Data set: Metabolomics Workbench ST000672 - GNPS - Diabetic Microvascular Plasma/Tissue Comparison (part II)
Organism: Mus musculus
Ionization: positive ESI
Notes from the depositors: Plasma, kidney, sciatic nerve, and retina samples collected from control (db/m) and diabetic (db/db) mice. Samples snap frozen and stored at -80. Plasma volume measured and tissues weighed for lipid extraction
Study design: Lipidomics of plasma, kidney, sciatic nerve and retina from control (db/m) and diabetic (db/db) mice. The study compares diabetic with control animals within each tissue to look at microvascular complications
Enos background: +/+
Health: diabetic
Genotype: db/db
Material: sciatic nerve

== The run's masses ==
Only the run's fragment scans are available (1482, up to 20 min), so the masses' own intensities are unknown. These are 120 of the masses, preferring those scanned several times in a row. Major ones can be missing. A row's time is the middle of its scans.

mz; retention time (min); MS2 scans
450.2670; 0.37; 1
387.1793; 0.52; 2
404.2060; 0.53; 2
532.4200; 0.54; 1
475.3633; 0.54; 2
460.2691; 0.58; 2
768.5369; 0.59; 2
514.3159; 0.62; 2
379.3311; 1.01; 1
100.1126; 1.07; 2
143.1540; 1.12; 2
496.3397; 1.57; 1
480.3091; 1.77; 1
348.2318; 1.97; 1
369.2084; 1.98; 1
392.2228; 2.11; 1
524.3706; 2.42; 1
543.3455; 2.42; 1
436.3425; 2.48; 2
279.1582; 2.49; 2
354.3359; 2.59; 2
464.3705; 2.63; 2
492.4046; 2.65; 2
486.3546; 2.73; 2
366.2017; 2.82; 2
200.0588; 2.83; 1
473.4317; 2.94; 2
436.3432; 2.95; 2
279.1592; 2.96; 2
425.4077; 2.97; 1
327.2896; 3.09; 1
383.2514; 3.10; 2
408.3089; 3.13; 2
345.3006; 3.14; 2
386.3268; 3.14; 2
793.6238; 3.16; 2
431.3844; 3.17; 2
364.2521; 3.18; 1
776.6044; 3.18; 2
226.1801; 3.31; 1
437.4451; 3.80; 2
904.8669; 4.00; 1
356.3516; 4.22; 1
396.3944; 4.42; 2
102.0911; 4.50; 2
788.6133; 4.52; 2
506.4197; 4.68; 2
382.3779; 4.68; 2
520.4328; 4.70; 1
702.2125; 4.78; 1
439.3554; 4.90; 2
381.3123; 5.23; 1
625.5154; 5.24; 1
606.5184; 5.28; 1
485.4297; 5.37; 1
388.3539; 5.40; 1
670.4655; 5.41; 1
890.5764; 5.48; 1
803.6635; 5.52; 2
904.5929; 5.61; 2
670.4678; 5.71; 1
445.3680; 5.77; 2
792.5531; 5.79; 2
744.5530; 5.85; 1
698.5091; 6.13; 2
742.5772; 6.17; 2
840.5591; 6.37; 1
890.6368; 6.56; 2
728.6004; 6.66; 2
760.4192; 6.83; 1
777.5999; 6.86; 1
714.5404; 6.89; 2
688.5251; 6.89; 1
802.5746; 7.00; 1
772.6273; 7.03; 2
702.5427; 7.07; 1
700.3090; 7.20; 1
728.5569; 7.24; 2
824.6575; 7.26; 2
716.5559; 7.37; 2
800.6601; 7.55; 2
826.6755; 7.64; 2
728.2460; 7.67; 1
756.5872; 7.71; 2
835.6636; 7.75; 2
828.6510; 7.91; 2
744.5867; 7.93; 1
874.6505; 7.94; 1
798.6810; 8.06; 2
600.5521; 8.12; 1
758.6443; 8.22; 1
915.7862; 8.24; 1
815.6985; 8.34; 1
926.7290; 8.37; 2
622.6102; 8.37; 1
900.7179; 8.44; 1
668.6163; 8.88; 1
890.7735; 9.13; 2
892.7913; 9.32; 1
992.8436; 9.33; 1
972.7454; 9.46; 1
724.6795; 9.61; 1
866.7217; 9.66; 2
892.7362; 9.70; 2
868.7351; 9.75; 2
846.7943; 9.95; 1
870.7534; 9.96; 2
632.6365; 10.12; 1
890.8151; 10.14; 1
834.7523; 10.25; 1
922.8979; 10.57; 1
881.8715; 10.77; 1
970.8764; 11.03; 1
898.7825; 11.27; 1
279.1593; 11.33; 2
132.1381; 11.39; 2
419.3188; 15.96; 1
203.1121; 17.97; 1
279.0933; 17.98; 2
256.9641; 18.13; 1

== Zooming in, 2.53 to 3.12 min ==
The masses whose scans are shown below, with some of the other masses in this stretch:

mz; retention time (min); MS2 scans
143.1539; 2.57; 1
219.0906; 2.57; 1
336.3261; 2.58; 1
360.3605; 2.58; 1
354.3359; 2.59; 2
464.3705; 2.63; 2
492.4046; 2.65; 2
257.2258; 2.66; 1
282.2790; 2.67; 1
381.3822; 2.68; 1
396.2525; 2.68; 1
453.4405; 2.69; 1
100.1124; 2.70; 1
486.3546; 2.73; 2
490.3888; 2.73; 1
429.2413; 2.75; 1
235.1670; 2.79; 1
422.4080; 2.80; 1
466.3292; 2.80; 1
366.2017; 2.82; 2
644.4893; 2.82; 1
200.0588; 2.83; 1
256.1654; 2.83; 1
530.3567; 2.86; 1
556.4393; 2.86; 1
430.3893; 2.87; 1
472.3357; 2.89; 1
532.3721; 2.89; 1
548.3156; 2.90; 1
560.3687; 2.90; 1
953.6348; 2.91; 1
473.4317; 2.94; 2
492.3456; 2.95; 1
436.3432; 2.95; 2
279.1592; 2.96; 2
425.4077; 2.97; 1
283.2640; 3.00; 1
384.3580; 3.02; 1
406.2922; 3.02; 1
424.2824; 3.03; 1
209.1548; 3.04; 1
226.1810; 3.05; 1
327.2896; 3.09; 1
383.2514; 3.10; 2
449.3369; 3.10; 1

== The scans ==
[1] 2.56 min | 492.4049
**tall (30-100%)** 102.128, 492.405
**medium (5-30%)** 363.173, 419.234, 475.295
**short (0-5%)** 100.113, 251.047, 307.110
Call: Tentative composition C28H55NNaO4+. Another ion of the same compound would help confirm this. Estimated probability 0.62.
Peak assignments: 102.128 C6H16N+ | 492.405 precursor

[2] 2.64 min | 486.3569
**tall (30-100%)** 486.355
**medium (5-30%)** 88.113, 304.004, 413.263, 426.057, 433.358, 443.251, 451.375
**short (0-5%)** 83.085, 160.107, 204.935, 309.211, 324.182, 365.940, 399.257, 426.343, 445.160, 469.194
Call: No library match. No formula scored well. Small ions: 160.107 C6H14N3O2+, 88.113 C5H14N+.

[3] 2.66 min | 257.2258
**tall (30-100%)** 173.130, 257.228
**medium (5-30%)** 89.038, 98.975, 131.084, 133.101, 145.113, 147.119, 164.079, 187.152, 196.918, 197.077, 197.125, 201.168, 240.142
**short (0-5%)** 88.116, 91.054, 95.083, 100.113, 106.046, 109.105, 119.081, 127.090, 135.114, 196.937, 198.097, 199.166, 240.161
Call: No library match. No formula scored well. Small ions: 133.101 C10H13+.

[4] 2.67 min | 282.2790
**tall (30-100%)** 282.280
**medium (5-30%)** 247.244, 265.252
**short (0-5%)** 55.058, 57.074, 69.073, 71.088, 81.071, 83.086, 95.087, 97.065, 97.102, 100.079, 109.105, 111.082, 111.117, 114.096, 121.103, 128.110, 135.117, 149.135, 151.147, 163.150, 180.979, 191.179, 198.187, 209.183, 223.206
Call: Ion formula C18H36NO+; adduct and structure open.

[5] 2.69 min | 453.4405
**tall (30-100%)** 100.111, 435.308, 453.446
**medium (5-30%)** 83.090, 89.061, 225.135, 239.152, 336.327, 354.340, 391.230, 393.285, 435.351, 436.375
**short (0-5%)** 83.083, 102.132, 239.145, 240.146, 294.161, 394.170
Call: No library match. No formula scored well. Small ions: 100.111 C6H14N+, 89.061 C4H9O2+.

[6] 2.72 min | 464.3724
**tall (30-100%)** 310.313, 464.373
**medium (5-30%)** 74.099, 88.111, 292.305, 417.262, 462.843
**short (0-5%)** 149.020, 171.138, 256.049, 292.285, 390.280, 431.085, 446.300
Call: Tentative composition C28H50NO4+. A better scan would help confirm this.

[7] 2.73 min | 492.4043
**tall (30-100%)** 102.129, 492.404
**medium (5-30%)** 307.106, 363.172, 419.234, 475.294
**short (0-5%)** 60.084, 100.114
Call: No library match. Candidate ion formulas, none certain: C30H54NO4+ 0.24. Small ions: 102.129 C6H16N+.

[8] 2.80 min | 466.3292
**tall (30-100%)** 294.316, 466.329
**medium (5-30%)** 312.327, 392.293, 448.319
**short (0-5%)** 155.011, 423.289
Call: Ion formula C23H49NO6P+; adduct and structure open. Estimated probability 1.00. Class: Glycerophospholipids.
Peak assignments: 294.316 C20H40N+ | 312.327 C20H42NO+ | 392.293 C20H43NO4P+ loss of C3H6O2 | 448.319 C23H47NO5P+ loss of H2O | 466.329 precursor

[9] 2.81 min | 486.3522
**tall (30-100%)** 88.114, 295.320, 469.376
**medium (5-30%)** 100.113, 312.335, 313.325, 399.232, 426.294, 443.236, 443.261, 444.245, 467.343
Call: Tentative composition C28H49NNaO4+. Another ion of the same compound would help confirm this.

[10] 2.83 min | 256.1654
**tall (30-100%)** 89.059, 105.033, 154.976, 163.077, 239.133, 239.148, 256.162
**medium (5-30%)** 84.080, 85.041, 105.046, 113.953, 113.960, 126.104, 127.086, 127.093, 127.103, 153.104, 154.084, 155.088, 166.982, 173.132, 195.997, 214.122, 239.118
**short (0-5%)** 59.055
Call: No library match. No formula scored well. Small ions: 173.132 C13H17+, 89.059 C4H9O2+, 84.080 C5H10N+.

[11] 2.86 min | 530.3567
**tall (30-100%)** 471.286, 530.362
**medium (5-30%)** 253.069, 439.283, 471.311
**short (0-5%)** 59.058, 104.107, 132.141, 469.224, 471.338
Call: Tentative composition C26H54NNaO6P+. Estimated probability 0.82. Class: Glycerophospholipids.
Peak assignments: 471.286 C23H45NaO6P+ loss of C3H9N | 530.362 precursor
Chance of each structure for C26H54NO6P [M+Na]+: 2-acetyloxynonadecyl 2-(trimethylazaniumyl)ethyl phosphate, CCCCCCCCCCCCCCCCCC(COP(=O)([O-])OCC[N+](C)(C)C)OC(C)=O, p=8% | CCCCCCCCCCCCCCCCCC1OCC(COP(=O)([O-])OCC[N+](C)(C)C)O1, p=8% | something else, p=84%

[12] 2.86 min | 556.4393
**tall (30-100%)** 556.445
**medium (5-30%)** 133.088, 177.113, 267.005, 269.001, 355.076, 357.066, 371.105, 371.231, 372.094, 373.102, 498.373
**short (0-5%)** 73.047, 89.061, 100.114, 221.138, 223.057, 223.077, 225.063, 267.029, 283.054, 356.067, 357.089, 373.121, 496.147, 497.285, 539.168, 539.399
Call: Tentative composition C28H62NO9+.

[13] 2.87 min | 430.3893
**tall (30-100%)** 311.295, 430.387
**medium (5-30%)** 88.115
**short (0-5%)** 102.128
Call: Tentative composition C25H52NO4+. A better scan would help confirm this. Estimated probability 0.66.
Peak assignments: 102.128 C6H16N+ | 311.295 C20H39O2+ | 430.387 precursor

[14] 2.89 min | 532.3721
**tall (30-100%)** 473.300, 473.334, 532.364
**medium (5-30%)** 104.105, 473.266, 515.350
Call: C26H56NNaO6P+; most likely C26H56NO6P as [M+Na]+. No structure assigned. Estimated probability 0.86. Class: Glycerophospholipids.
Peak assignments: 473.300 C23H47NaO6P+ loss of C3H9N | 473.334 C24H51NaO5P+ loss of C2H5NO | 515.350 C26H53NaO6P+ loss of NH3

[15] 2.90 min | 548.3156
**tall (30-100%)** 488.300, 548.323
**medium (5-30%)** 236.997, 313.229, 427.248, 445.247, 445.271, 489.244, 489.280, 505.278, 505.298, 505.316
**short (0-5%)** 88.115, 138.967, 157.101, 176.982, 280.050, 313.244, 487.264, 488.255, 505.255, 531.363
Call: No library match. No formula scored well. Mass differences fit C3H9N to 489.244. Small ions: 157.101 C12H13+.

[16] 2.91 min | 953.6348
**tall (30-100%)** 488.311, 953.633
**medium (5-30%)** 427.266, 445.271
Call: Tentative composition C46H96N2NaO12P2+. Another ion of the same compound would help confirm this. Estimated probability 0.54.

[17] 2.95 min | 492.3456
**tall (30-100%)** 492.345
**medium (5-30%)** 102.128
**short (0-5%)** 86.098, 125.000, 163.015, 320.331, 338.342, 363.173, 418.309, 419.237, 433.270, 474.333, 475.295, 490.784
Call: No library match. Candidate ion formulas, none certain: C25H51NO6P+ 0.67. The first would be C25H50NO6P as [M+H]+. Assuming C25H51NO6P+: assigned product ions: 474.333 C25H49NO5P+, 433.270 C22H42O6P+, 338.342 C22H44NO+, 320.331 C22H42N+, 163.015 C5H8O4P+, 125.000 C2H6O4P+, 102.128 C6H16N+.

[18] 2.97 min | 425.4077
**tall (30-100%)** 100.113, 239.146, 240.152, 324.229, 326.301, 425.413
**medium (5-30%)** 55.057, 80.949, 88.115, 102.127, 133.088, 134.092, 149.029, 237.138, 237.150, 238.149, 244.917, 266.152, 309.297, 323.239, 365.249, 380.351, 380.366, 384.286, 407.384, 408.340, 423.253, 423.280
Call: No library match. No formula scored well. Mass differences fit C2H7N to 380.351. Small ions: 102.127 C6H16N+, 100.113 C6H14N+.

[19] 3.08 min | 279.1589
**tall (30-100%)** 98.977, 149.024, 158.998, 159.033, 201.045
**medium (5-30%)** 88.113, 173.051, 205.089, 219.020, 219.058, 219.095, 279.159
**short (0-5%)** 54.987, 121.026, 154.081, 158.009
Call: Tentative composition C16H23O4+. May be an in-source fragment. Some main peaks are unassigned, so the spectrum may be mixed.

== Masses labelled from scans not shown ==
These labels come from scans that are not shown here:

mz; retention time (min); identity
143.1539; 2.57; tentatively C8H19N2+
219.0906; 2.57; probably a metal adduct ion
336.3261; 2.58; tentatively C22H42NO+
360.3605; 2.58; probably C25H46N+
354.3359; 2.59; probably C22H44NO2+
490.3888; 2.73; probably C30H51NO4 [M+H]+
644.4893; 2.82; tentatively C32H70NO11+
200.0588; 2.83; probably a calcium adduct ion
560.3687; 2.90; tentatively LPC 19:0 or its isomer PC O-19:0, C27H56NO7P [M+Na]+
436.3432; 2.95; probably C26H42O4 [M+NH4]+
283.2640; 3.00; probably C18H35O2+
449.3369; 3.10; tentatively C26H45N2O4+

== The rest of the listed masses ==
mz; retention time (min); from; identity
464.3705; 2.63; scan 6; tentatively C28H50NO4+
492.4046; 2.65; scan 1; tentatively C28H55NNaO4+
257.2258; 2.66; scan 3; not assigned
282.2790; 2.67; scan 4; probably C18H36NO+
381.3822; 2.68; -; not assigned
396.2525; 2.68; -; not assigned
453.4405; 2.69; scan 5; not assigned
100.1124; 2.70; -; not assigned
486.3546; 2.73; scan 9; tentatively C28H49NNaO4+
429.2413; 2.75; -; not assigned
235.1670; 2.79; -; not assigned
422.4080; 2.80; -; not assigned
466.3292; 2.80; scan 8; C23H49NO6P+
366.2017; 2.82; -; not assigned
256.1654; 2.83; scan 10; not assigned
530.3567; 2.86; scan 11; tentatively C26H54NNaO6P+
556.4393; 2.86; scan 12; tentatively C28H62NO9+
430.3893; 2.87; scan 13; tentatively C25H52NO4+
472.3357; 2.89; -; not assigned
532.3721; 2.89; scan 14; probably C26H56NO6P [M+Na]+
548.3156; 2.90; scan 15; not assigned
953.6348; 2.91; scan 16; tentatively C46H96N2NaO12P2+
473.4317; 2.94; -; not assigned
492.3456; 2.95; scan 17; not assigned
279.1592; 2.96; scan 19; tentatively C16H23O4+ (the spectrum may be mixed)
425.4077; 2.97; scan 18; not assigned
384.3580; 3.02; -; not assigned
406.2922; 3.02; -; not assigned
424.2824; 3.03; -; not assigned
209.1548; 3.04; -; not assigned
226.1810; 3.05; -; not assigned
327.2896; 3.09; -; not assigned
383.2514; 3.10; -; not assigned